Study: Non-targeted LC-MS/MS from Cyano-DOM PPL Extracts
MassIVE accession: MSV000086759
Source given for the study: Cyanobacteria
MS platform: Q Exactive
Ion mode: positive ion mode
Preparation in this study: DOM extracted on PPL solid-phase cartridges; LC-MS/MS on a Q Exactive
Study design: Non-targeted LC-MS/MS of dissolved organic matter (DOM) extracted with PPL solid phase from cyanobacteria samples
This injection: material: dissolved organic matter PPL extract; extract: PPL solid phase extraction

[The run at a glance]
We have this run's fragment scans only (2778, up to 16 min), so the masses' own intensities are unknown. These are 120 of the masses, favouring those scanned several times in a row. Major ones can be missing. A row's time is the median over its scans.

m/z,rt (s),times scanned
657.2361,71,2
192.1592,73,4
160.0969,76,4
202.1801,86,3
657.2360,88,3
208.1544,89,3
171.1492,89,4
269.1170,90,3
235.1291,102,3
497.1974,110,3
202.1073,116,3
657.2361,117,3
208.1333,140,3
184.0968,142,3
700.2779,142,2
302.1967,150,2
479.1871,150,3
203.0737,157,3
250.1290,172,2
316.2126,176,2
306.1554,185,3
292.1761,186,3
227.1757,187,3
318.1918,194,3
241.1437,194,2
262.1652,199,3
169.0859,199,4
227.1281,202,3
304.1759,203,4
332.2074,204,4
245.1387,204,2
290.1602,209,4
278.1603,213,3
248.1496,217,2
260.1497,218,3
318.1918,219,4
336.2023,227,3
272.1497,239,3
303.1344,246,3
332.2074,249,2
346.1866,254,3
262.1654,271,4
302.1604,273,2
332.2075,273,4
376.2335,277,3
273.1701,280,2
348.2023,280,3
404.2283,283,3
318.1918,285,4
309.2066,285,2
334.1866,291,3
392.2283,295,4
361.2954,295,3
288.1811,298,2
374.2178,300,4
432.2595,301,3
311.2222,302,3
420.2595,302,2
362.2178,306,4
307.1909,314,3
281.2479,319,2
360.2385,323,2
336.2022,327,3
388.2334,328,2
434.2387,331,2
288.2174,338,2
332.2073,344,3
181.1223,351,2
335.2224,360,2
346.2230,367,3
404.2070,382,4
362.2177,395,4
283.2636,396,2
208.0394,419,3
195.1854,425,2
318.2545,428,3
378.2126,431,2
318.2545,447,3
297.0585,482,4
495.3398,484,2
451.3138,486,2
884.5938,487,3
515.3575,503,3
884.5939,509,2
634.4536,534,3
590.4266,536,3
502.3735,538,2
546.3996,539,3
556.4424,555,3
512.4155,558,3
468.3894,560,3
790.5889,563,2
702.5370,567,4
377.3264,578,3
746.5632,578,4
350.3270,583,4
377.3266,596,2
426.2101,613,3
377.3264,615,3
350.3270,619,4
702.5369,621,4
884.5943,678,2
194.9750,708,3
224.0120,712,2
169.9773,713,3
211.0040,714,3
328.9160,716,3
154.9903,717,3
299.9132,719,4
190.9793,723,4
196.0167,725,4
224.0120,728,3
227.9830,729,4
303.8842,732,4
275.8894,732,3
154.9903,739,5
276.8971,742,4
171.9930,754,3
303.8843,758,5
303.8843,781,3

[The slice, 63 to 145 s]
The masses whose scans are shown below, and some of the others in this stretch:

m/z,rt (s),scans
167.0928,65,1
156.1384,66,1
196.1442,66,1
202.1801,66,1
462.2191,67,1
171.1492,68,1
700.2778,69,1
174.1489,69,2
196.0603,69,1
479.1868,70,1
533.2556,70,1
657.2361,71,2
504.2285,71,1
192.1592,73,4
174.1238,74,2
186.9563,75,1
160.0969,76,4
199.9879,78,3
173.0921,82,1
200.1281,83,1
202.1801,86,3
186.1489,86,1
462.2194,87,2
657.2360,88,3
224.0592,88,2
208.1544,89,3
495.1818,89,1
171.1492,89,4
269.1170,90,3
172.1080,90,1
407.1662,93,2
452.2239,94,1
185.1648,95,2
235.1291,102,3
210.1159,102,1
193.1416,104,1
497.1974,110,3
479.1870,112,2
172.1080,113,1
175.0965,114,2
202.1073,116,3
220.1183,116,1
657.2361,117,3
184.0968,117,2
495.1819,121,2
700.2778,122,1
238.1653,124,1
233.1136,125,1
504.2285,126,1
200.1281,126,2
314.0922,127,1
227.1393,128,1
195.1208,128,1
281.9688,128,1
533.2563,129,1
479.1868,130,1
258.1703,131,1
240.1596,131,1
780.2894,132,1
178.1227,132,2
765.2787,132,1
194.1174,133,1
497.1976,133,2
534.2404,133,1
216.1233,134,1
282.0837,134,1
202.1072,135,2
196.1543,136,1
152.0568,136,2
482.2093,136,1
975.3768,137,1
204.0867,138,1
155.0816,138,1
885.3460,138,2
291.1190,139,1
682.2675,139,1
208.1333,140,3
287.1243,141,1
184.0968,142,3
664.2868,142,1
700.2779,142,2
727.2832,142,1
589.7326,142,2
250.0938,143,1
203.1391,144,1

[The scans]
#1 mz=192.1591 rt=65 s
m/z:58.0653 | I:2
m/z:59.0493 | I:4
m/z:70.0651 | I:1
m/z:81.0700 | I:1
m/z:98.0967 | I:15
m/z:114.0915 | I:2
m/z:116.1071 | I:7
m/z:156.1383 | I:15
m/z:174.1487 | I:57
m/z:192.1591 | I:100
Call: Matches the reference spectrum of Triisopropanolamine. Formula C9H21NO3, ion [M+H]+, structure CC(O)CN(CC(C)O)CC(C)O.
Peak assignments: 59.0493 = C3H7O+ (loss of C6H15NO2); 81.0700 = C6H9+; 98.0967 = C6H12N+; 114.0915 = C6H12NO+; 116.1071 = C6H14NO+ (loss of C3H8O2); 156.1383 = C9H18NO+ (loss of 2 H2O); 174.1487 = C9H20NO2+ (loss of H2O); 192.1591 = C9H22NO3+ (precursor)

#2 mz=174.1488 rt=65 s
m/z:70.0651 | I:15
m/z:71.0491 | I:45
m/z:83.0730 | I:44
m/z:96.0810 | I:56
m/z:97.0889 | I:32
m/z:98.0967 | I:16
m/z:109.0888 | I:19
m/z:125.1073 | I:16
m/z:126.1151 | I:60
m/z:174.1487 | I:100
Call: Elutes with scan 1, and the two masses fit one molecule, C9H21NO3, as [M+H]+ there and [M+H-H2O]+ here. So this ion is probably C9H20NO2+.
Peak assignments: 70.0651 = C4H8N+ (loss of C5H12O2); 71.0491 = C4H7O+ (loss of C5H13NO); 96.0810 = C6H10N+; 98.0967 = C6H12N+ (loss of C3H8O2); 174.1487 = C9H20NO2+ (precursor)

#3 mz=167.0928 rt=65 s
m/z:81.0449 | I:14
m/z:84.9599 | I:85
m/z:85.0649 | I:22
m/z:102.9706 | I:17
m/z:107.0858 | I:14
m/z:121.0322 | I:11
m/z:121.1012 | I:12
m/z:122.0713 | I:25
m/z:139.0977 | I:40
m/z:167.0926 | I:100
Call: Ion formula C7H11N4O+; adduct and structure open. A better scan would help confirm this.

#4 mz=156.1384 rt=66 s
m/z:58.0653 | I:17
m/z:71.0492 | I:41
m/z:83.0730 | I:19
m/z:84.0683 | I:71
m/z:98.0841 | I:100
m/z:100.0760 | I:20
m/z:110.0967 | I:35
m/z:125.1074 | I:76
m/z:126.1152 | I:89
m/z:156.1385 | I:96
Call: Best ion formula, uncertain: C9H18NO+. Possibly formed in the source.

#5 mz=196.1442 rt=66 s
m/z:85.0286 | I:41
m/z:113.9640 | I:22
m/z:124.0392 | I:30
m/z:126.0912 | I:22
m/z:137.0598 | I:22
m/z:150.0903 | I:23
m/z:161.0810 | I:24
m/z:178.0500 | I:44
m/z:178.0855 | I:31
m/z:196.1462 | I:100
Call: Best ion formula, uncertain: C10H18N3O+. The call may need more than this one scan.

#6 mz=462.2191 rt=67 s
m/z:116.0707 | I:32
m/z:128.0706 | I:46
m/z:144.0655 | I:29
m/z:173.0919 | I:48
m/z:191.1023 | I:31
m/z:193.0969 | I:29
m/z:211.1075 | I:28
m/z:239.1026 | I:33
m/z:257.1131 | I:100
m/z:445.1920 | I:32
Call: Best ion formula, uncertain: C18H32N5O9+. (p = 0.56).
Structure candidates for C18H31N5O9 [M+H]+, most likely first: CC(O)C(=O)NC(C)C(=O)NC(CCC(=O)NC(CCCC(N)C(=O)O)C(=O)O)C(N)=O (in silico), p=0.11; other, p=0.89
Peak assignments: 116.0707 = C5H10NO2+; 128.0706 = C6H10NO2+; 144.0655 = C6H10NO3+; 173.0919 = C7H13N2O3+; 191.1023 = C7H15N2O4+; 193.0969 = C10H13N2O2+; 211.1075 = C10H15N2O3+; 239.1026 = C11H15N2O4+; 257.1131 = C11H17N2O5+; 445.1920 = C18H29N4O9+ (loss of NH3)

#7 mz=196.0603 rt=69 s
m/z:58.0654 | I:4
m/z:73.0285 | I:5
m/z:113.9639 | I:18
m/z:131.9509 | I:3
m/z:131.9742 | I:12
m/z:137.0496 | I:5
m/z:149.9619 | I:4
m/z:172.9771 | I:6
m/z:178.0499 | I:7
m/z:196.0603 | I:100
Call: Best ion formula, uncertain: C9H10NO4+. The call may need more than this one scan.

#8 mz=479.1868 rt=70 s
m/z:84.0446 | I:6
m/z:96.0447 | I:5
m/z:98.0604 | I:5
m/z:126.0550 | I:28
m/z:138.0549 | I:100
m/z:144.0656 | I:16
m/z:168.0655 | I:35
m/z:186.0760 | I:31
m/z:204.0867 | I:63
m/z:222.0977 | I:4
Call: [M+H-H2O]+ of C19H32N2O13; probably (NAG)(NAM)-None, CC(=O)NC1C(OC2C(CO)OC(O)C(NC(C)=O)C2OC(C)C(=O)O)OC(CO)C(O)C1O or a near isomer. (p = 0.82).
Structure candidates, most likely first: (NAG)(NAM)-None, CC(=O)NC1C(OC2C(CO)OC(O)C(NC(C)=O)C2OC(C)C(=O)O)OC(CO)C(O)C1O as [M+H-H2O]+, p=0.48; (NAG)(anNAM)-None, CC(=O)NC1C(OC2C3COC(O3)C(NC(C)=O)C2OC(C)C(=O)O)OC(CO)C(O)C1O as [M+H]+, p=0.07; beta-MurNAc-(1->4)-GlcpNAc, CC(=O)NC1C(O)OC(CO)C(OC2OC(CO)C(O)C(OC(C)C(=O)O)C2NC(C)=O)C1O as [M+H-H2O]+, p=0.07; CC(=O)NC1C(OC(=O)C(C)OC2C(O)C(CO)OC(O)C2NC(C)=O)OC(CO)C(O)C1O as [M+H-H2O]+, p=0.03; other, p=0.35
Peak assignments: 84.0446 = C4H6NO+; 96.0447 = C5H6NO+; 98.0604 = C5H8NO+; 126.0550 = C6H8NO2+; 138.0549 = C7H8NO2+; 144.0656 = C6H10NO3+; 168.0655 = C8H10NO3+; 186.0760 = C8H12NO4+; 204.0867 = C8H14NO5+

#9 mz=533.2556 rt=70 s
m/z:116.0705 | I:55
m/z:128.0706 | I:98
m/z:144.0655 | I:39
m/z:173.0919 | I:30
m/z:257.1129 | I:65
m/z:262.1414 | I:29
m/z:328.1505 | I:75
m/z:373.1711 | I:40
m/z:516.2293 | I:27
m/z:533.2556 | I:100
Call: Likely formula C21H36N6O10 ([M+H]+, ion C21H37N6O10+). (p = 0.72).
Peak assignments: 116.0705 = C5H10NO2+; 128.0706 = C6H10NO2+; 144.0655 = C6H10NO3+; 173.0919 = C7H13N2O3+; 257.1129 = C11H17N2O5+; 328.1505 = C14H22N3O6+; 373.1711 = C15H25N4O7+ (loss of C6H12N2O3); 516.2293 = C21H34N5O10+ (loss of NH3); 533.2556 = C21H37N6O10+ (precursor)

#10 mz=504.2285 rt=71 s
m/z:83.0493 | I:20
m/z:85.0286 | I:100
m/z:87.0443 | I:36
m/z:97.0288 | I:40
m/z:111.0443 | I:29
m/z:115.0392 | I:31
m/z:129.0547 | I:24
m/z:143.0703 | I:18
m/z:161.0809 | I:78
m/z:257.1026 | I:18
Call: Best ion formula, uncertain: C19H38NO14+. (p = 0.59).
Peak assignments: 83.0493 = C5H7O+; 85.0286 = C4H5O2+; 87.0443 = C4H7O2+; 97.0288 = C5H5O2+; 111.0443 = C6H7O2+; 115.0392 = C5H7O3+; 129.0547 = C6H9O3+; 143.0703 = C7H11O3+; 161.0809 = C7H13O4+; 257.1026 = C12H17O6+

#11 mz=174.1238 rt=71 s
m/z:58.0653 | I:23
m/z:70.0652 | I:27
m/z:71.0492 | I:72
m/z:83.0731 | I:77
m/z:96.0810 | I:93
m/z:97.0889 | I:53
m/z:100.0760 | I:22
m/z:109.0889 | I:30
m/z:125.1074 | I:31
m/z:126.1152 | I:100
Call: Best ion formula, uncertain: C7H16N3O2+. (p = 0.83).
Peak assignments: 58.0653 = C3H8N+ (loss of C4H8N2O2); 70.0652 = C4H8N+ (loss of C3H8N2O2); 71.0492 = C4H7O+ (loss of C3H9N3O); 96.0810 = C6H10N+ (loss of CH6N2O2); 100.0760 = C5H10NO+ (loss of C2H6N2O)

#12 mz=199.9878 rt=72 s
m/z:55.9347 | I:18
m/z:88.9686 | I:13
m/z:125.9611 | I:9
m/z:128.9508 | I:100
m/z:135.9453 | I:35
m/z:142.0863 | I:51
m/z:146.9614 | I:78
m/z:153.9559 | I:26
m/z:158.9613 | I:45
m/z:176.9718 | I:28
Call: Likely inorganic or metal-containing ion. (p = 0.80)

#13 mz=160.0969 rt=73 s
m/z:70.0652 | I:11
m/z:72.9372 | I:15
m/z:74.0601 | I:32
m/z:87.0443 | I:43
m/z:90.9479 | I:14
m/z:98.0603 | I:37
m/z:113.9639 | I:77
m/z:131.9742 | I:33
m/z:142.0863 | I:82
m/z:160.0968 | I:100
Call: [M+H-H2O]+ of C7H15NO4; probably CC(NCCCC(=O)O)C(O)O or a near isomer. (p = 0.77).
Structure candidates for C7H15NO4 [M+H-H2O]+, most likely first: CC(NCCCC(=O)O)C(O)O, p=0.32; other, p=0.68
Peak assignments: 70.0652 = C4H8N+ (loss of C3H6O3); 74.0601 = C3H8NO+ (loss of C4H6O2); 87.0443 = C4H7O2+ (loss of C3H7NO); 98.0603 = C5H8NO+ (loss of C2H6O2); 142.0863 = C7H12NO2+ (loss of H2O); 160.0968 = C7H14NO3+ (precursor)

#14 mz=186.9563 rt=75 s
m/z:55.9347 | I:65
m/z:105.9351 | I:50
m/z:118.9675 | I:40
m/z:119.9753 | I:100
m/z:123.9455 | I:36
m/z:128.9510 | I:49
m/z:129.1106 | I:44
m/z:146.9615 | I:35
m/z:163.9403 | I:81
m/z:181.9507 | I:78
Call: Likely inorganic or metal-containing ion. (p = 0.80)

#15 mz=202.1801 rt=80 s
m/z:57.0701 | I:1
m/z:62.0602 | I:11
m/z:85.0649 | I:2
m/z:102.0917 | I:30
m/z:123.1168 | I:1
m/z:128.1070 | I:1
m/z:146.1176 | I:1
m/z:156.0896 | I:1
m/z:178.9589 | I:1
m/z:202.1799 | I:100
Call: [M+H]+ of C11H23NO2, probably 4-Hydroxy-1-(2-hydroxyethyl)-2,2,6,6-tetramethylpiperidine, CC1(C)CC(O)CC(C)(C)N1CCO. (p = 0.78).
Structure candidates for C11H23NO2 [M+H]+, most likely first: 4-Hydroxy-1-(2-hydroxyethyl)-2,2,6,6-tetramethylpiperidine, CC1(C)CC(O)CC(C)(C)N1CCO, p=0.78; 1-(2-hydroxyethyl)-2,2,5,6-tetramethylpiperidin-4-ol, CC1C(O)CC(C)(C)N(CCO)C1C, p=0.04; 1-(2-hydroxyethyl)-2,2,5,5-tetramethylpiperidin-4-ol, CC1(C)CN(CCO)C(C)(C)CC1O, p=0.04; other, p=0.14
Peak assignments: 62.0602 = C2H8NO+ (loss of C9H16O); 85.0649 = C5H9O+ (loss of C6H15NO); 102.0917 = C5H12NO+ (loss of C6H12O); 123.1168 = C9H15+; 202.1799 = C11H24NO2+ (precursor)

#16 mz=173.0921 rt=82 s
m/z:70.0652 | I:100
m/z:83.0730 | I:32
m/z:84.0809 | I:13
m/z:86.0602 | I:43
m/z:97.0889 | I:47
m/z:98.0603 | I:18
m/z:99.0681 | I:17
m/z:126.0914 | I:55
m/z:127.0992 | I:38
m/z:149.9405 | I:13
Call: Likely formula C7H12N2O3 ([M+H]+, ion C7H13N2O3+). (p = 0.79).
Peak assignments: 70.0652 = C4H8N+ (loss of C3H5NO3); 84.0809 = C5H10N+ (loss of C2H3NO3); 86.0602 = C4H8NO+ (loss of C3H5NO2); 98.0603 = C5H8NO+ (loss of C2H5NO2)

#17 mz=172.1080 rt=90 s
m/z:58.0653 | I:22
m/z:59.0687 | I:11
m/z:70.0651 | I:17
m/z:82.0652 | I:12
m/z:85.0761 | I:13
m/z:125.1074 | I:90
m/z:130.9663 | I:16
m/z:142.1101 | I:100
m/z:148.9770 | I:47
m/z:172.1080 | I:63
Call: Best ion formula, uncertain: C7H14N3O2+.

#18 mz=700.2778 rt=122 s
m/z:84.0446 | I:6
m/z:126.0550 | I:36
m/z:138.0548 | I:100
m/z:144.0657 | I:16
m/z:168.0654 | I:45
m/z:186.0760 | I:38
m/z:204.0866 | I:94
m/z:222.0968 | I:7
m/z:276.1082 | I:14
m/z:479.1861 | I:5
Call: Likely formula C27H45N3O18 ([M+H]+, ion C27H46N3O18+). (p = 0.99). Likely class: Organooxygen compounds.
Structure candidates for C27H45N3O18 [M+H]+, most likely first: CC(=O)NC1C(O)OC(CO)C(OC2OC(CO)C(OC3OC(CO)C(O)C(O)C3NC(C)=O)C(OC(C)C(=O)O)C2NC(C)=O)C1O, p=0.47; other, p=0.53
Peak assignments: 84.0446 = C4H6NO+; 126.0550 = C6H8NO2+; 138.0548 = C7H8NO2+; 144.0657 = C6H10NO3+; 168.0654 = C8H10NO3+; 186.0760 = C8H12NO4+; 204.0866 = C8H14NO5+; 222.0968 = C8H16NO6+; 276.1082 = C11H18NO7+; 479.1861 = C19H31N2O12+

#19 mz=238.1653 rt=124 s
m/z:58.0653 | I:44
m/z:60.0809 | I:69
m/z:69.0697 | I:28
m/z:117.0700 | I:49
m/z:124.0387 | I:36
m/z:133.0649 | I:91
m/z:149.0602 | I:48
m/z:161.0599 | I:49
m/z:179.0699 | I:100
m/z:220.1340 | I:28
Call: Best ion formula, uncertain: C10H24NO5+. This ion alone may not settle the call.

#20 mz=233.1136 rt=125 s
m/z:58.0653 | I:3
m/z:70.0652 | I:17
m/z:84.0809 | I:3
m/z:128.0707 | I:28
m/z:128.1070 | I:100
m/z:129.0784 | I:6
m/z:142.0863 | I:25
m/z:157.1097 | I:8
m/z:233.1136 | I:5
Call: Best ion formula, uncertain: C9H17N2O5+. (p = 0.61).
Structure candidates for C9H16N2O5 [M+H]+, most likely first: 4-nitrooxybutyl (2S)-pyrrolidine-2-carboxylate, O=C(OCCCCO[N+](=O)[O-])C1CCCN1, p=0.10; other, p=0.90
Peak assignments: 70.0652 = C4H8N+ (loss of C5H9NO5); 128.0707 = C6H10NO2+ (loss of C3H7NO3); 128.1070 = C7H14NO+ (loss of C2H3NO4); 142.0863 = C7H12NO2+ (loss of C2H5NO3); 233.1136 = C9H17N2O5+ (precursor)

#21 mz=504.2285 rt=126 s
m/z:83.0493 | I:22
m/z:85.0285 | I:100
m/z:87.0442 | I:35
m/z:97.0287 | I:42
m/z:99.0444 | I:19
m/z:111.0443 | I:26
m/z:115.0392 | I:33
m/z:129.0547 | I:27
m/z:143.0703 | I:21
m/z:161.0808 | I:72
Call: Best ion formula, uncertain: C19H38NO14+. (p = 0.59).
Peak assignments: 83.0493 = C5H7O+; 85.0285 = C4H5O2+; 87.0442 = C4H7O2+; 97.0287 = C5H5O2+; 99.0444 = C5H7O2+; 111.0443 = C6H7O2+; 115.0392 = C5H7O3+; 129.0547 = C6H9O3+; 143.0703 = C7H11O3+; 161.0808 = C7H13O4+

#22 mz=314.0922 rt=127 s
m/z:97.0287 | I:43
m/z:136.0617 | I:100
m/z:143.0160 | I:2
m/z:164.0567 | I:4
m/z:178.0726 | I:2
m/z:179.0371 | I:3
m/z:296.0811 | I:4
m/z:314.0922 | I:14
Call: Likely formula C11H15N5O4S ([M+H]+, ion C11H16N5O4S+). (p = 0.99).
Peak assignments: 97.0287 = C5H5O2+; 136.0617 = C5H6N5+ (loss of C6H10O4S); 296.0811 = C11H14N5O3S+ (loss of H2O); 314.0922 = C11H16N5O4S+ (precursor)

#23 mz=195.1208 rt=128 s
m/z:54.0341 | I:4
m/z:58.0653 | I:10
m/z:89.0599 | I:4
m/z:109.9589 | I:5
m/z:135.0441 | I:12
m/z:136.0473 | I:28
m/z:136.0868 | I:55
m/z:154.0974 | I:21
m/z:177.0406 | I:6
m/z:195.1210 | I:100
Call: Ion formula C11H16NO2+; adduct and structure open. The selected precursor is its M+1 isotope peak.

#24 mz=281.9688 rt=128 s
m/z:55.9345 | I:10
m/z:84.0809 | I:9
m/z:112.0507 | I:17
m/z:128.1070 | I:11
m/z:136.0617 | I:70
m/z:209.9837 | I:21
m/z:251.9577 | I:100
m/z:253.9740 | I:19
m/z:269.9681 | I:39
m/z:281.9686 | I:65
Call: Neutral losses: CO to 253.9740, CH2O to 251.9577.

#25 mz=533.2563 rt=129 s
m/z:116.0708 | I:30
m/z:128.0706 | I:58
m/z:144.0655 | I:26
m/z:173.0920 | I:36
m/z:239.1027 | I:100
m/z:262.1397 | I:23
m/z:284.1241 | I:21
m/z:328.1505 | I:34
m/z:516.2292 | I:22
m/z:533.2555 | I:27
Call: Likely formula C21H36N6O10 ([M+H]+, ion C21H37N6O10+). (p = 0.75).
Peak assignments: 116.0708 = C5H10NO2+; 128.0706 = C6H10NO2+; 144.0655 = C6H10NO3+; 173.0920 = C7H13N2O3+; 239.1027 = C11H15N2O4+; 262.1397 = C10H20N3O5+; 284.1241 = C12H18N3O5+; 328.1505 = C14H22N3O6+; 516.2292 = C21H34N5O10+ (loss of NH3); 533.2555 = C21H37N6O10+ (precursor)

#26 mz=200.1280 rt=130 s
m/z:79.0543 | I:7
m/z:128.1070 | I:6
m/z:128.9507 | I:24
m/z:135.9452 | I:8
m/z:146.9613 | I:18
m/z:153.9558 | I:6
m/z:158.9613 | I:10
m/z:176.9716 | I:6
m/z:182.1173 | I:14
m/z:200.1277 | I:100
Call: Ion formula C10H18NO3+; adduct and structure open. A better scan would help confirm this.

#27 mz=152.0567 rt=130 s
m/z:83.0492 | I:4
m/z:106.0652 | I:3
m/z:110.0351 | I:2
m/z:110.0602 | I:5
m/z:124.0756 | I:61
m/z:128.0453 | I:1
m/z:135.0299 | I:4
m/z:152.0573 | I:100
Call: Ion formula C5H6N5O+; adduct and structure open.

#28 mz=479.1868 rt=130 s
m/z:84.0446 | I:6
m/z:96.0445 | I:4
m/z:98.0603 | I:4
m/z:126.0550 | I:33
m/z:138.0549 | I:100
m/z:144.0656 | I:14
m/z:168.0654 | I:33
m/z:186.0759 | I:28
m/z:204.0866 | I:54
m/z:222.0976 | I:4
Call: [M+H-H2O]+ of C19H32N2O13; probably (NAG)(NAM)-None, CC(=O)NC1C(OC2C(CO)OC(O)C(NC(C)=O)C2OC(C)C(=O)O)OC(CO)C(O)C1O or a near isomer. (p = 0.82).
Structure candidates, most likely first: (NAG)(NAM)-None, CC(=O)NC1C(OC2C(CO)OC(O)C(NC(C)=O)C2OC(C)C(=O)O)OC(CO)C(O)C1O as [M+H-H2O]+, p=0.48; (NAG)(anNAM)-None, CC(=O)NC1C(OC2C3COC(O3)C(NC(C)=O)C2OC(C)C(=O)O)OC(CO)C(O)C1O as [M+H]+, p=0.07; beta-MurNAc-(1->4)-GlcpNAc, CC(=O)NC1C(O)OC(CO)C(OC2OC(CO)C(O)C(OC(C)C(=O)O)C2NC(C)=O)C1O as [M+H-H2O]+, p=0.07; CC(=O)NC1C(OC(=O)C(C)OC2C(O)C(CO)OC(O)C2NC(C)=O)OC(CO)C(O)C1O as [M+H-H2O]+, p=0.03; other, p=0.35
Peak assignments: 84.0446 = C4H6NO+; 96.0445 = C5H6NO+; 98.0603 = C5H8NO+; 126.0550 = C6H8NO2+; 138.0549 = C7H8NO2+; 144.0656 = C6H10NO3+; 168.0654 = C8H10NO3+; 186.0759 = C8H12NO4+; 204.0866 = C8H14NO5+

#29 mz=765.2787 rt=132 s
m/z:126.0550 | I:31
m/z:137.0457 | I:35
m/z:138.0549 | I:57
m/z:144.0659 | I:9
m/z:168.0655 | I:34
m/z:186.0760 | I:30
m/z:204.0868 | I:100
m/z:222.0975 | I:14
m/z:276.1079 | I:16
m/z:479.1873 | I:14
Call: By mass alone: 144.0659 C6H10NO3+, 126.0550 C6H8NO2+.

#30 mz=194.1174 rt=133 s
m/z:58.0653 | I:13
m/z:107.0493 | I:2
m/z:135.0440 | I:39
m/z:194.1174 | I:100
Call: [M]+ of C11H16NO2; a weak lead is (4-carboxyphenyl)methyl-trimethylazanium, C[N+](C)(C)Cc1ccc(C(=O)O)cc1 or something close to it. (p = 0.52).
Structure candidates for C11H16NO2 [M]+, most likely first: (4-carboxyphenyl)methyl-trimethylazanium, C[N+](C)(C)Cc1ccc(C(=O)O)cc1, p=0.35; (3-carboxyphenyl)methyl-trimethylazanium, C[N+](C)(C)Cc1cccc(C(=O)O)c1, p=0.06; other, p=0.59
Peak assignments: 58.0653 = C3H8N+ (loss of C8H8O2); 107.0493 = C7H7O+ (loss of C4H9NO); 135.0440 = C8H7O2+ (loss of C3H9N); 194.1174 = C11H16NO2+ (precursor)

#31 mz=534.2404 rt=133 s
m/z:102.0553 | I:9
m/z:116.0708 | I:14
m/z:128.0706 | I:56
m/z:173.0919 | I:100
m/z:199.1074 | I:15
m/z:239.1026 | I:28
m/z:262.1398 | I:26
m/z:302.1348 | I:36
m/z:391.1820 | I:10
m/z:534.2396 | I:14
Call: By mass alone: 173.0919 C7H13N2O3+, 116.0708 C5H10NO2+, 102.0553 C4H8NO2+.

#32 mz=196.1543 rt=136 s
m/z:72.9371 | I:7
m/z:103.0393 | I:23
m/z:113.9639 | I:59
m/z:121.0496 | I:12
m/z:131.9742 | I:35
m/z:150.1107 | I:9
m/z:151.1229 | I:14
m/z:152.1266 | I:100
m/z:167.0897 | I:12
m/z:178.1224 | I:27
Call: Likely inorganic or metal-containing ion. A better scan would help confirm this. (p = 0.78)

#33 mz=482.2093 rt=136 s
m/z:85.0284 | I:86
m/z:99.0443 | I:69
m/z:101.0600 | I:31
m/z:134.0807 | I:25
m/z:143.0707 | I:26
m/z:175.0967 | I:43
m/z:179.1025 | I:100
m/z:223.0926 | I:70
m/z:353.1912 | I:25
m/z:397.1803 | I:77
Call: By mass alone: 143.0707 C7H11O3+, 134.0807 C5H12NO3+, 101.0600 C5H9O2+, 99.0443 C5H7O2+, 85.0284 C4H5O2+.

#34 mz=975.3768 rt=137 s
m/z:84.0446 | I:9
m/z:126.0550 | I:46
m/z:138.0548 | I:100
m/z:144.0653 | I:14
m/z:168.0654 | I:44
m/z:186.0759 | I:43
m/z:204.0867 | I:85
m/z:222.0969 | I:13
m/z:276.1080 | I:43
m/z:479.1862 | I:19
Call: [M+H]+ of C38H62N4O25; a weak lead is CC(=O)NC1C(O)OC(CO)C(OC2OC(CO)C(OC3OC(CO)C(OC4OC(CO)C(O)C(OC(C)C(=O)O)C4NC(C)=O)C(O)C3NC(C)=O)C(OC(C)C(=O)O)C2NC(C)=O)C1O or something close to it. (p = 0.51).
Structure candidates for C38H62N4O25 [M+H]+, most likely first: CC(=O)NC1C(O)OC(CO)C(OC2OC(CO)C(OC3OC(CO)C(OC4OC(CO)C(O)C(OC(C)C(=O)O)C4NC(C)=O)C(O)C3NC(C)=O)C(OC(C)C(=O)O)C2NC(C)=O)C1O, p=0.25; opyranose, CC(=O)NC1C(OC2C(CO)OC(OC3C(CO)OC(OC4C(CO)OC(O)C(NC(C)=O)C4OC(C)C(=O)O)C(NC(C)=O)C3O)C(NC(C)=O)C2OC(C)C(=O)O)OC(CO)C(O)C1O, p=0.20; CC(=O)NC1C(O)OC(CO)C(OC2OC(CO)C(OC3OC(CO)C(OC4OC(CO)C(O)C(OC(=O)C(C)O)C4NC(C)=O)C(O)C3NC(C)=O)C(OC(=O)C(C)O)C2NC(C)=O)C1O, p=0.09; other, p=0.46
Peak assignments: 84.0446 = C4H6NO+; 126.0550 = C6H8NO2+; 138.0548 = C7H8NO2+; 144.0653 = C6H10NO3+; 168.0654 = C8H10NO3+; 186.0759 = C8H12NO4+; 204.0867 = C8H14NO5+; 222.0969 = C8H16NO6+; 276.1080 = C11H18NO7+

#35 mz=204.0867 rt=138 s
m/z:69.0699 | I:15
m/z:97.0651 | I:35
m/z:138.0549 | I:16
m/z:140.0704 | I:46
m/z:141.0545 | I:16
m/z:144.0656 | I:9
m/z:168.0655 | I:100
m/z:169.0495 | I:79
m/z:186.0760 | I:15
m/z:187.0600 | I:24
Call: Likely formula C8H13NO5 ([M+H]+, ion C8H14NO5+). (p = 0.88).
Peak assignments: 69.0699 = C5H9+ (loss of C3H5NO5); 97.0651 = C6H9O+ (loss of C2H5NO4); 138.0549 = C7H8NO2+; 140.0704 = C7H10NO2+ (loss of CH2O2 + H2O); 141.0545 = C7H9O3+ (loss of CH5NO2); 144.0656 = C6H10NO3+ (loss of C2H4O2); 168.0655 = C8H10NO3+ (loss of 2 H2O); 169.0495 = C8H9O4+ (loss of H2O + NH3); 186.0760 = C8H12NO4+ (loss of H2O); 187.0600 = C8H11O5+ (loss of NH3)

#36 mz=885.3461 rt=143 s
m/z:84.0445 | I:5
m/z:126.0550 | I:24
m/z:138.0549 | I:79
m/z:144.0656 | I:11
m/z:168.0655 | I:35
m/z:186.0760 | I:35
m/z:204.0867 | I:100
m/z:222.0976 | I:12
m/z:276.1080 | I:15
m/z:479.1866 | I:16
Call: By mass alone: 144.0656 C6H10NO3+, 84.0445 C4H6NO+.

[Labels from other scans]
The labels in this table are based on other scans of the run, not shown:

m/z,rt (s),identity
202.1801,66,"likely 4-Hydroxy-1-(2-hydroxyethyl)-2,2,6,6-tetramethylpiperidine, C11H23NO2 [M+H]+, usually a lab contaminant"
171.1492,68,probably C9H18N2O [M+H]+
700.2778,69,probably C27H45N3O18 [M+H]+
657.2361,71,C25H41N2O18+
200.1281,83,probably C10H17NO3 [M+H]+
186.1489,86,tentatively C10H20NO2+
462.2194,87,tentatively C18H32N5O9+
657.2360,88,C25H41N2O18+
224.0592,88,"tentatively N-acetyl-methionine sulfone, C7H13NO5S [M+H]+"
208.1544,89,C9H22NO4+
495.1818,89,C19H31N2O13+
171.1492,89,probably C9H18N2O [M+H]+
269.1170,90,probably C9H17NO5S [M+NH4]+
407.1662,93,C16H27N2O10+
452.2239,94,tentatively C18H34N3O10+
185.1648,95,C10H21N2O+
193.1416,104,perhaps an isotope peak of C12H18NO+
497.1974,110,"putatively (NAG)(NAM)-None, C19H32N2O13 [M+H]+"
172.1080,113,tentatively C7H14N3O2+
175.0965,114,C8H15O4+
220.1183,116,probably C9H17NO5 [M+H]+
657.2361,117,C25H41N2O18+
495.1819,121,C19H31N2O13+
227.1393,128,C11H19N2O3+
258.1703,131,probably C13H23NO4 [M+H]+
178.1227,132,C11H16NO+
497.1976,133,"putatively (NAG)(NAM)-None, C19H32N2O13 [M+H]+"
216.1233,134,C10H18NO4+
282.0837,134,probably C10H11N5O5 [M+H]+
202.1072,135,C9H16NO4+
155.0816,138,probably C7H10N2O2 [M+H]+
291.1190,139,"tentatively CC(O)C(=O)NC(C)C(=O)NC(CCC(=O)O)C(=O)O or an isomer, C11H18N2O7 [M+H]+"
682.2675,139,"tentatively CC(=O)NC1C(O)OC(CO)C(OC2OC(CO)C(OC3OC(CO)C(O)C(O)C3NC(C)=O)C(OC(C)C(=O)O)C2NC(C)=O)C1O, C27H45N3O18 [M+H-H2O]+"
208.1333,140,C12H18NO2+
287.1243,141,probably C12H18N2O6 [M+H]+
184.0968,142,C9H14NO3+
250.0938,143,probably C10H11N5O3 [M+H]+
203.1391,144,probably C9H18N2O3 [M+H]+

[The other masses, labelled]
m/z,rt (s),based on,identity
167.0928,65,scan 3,probably C7H11N4O+
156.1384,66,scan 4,tentatively C9H18NO+
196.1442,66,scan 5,tentatively C10H18N3O+
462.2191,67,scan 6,tentatively C18H32N5O9+
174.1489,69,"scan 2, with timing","probably [M+H-H2O]+ of the molecule that gives 192.1592 (putatively Triisopropanolamine), usually a lab contaminant"
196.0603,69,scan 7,tentatively C9H10NO4+
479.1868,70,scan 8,"likely (NAG)(NAM)-None or an isomer, C19H32N2O13 [M+H-H2O]+"
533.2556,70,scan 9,probably C21H36N6O10 [M+H]+
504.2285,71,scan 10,tentatively C19H38NO14+
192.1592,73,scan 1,"putatively Triisopropanolamine, C9H21NO3 [M+H]+, usually a lab contaminant"
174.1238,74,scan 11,tentatively C7H16N3O2+
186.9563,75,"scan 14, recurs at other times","probably an inorganic or metal-containing ion (perhaps background, or a peak's tail)"
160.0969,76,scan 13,"likely CC(NCCCC(=O)O)C(O)O or an isomer, C7H15NO4 [M+H-H2O]+"
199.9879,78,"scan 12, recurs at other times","probably an inorganic or metal-containing ion (perhaps background, or a peak's tail)"
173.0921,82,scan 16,probably C7H12N2O3 [M+H]+
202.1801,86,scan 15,"likely 4-Hydroxy-1-(2-hydroxyethyl)-2,2,6,6-tetramethylpiperidine, C11H23NO2 [M+H]+, usually a lab contaminant"
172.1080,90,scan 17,tentatively C7H14N3O2+
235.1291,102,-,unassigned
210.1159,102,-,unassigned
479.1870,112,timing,probably [M+H-H2O]+ of the molecule that gives 497.1974 (putatively (NAG)(NAM)-None)
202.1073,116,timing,probably [M+H-H2O]+ of the molecule that gives 220.1183 (C9H17NO5)
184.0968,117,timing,probably [M+H-2H2O]+ of the molecule that gives 220.1183 (C9H17NO5)
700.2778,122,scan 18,probably C27H45N3O18 [M+H]+
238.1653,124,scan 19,tentatively C10H24NO5+
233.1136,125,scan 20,tentatively C9H17N2O5+
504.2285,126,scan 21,tentatively C19H38NO14+
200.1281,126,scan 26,probably C10H18NO3+
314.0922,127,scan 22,probably C11H15N5O4S [M+H]+
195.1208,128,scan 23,perhaps an isotope peak of C11H16NO2+
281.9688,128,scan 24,unassigned
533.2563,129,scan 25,probably C21H36N6O10 [M+H]+
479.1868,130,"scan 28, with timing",probably [M+H-H2O]+ of the molecule that gives 497.1976 (putatively (NAG)(NAM)-None)
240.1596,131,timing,probably [M+H-H2O]+ of the molecule that gives 258.1703 (C13H23NO4)
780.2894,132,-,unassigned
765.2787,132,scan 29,unassigned
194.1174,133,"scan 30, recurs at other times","tentatively (4-carboxyphenyl)methyl-trimethylazanium or an isomer, C11H16NO2 [M]+, usually a lab contaminant (perhaps background, or a peak's tail)"
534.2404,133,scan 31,unassigned
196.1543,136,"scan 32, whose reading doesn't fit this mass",unassigned
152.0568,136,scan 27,probably C5H6N5O+
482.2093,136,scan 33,unassigned
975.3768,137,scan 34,"tentatively CC(=O)NC1C(O)OC(CO)C(OC2OC(CO)C(OC3OC(CO)C(OC4OC(CO)C(O)C(OC(C)C(=O)O)C4NC(C)=O)C(O)C3NC(C)=O)C(OC(C)C(=O)O)C2NC(C)=O)C1O or an isomer, C38H62N4O25 [M+H]+"
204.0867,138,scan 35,probably C8H13NO5 [M+H]+
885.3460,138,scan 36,unassigned
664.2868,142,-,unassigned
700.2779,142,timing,probably [M+H]+ of the molecule that gives 682.2675 (C27H45N3O18)
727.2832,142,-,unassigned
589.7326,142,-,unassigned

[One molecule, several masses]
- At 73 s, 2 masses probably come from one molecule, putatively Triisopropanolamine (C9H21NO3), usually a lab contaminant: 192.1592 [M+H]+ and 174.1489 [M+H-H2O]+.
- At 110 s, 2 masses probably come from one molecule, putatively (NAG)(NAM)-None (C19H32N2O13): 497.1974 [M+H]+ and 479.1870 [M+H-H2O]+.
- At 116 s, 3 masses probably come from one molecule, C9H17NO5: 220.1183 [M+H]+, 202.1073 [M+H-H2O]+ and 184.0968 [M+H-2H2O]+.
- At 131 s, 2 masses probably come from one molecule, C13H23NO4: 258.1703 [M+H]+ and 240.1596 [M+H-H2O]+.
- At 133 s, 2 masses probably come from one molecule, putatively (NAG)(NAM)-None (C19H32N2O13): 497.1976 [M+H]+ and 479.1868 [M+H-H2O]+.
- At 139 s, 2 masses probably come from one molecule, tentatively CC(=O)NC1C(O)OC(CO)C(OC2OC(CO)C(OC3OC(CO)C(O)C(O)C3NC(C)=O)C(OC(C)C(=O)O)C2NC(C)=O)C1O (C27H45N3O18): 682.2675 [M+H-H2O]+ and 700.2779 [M+H]+.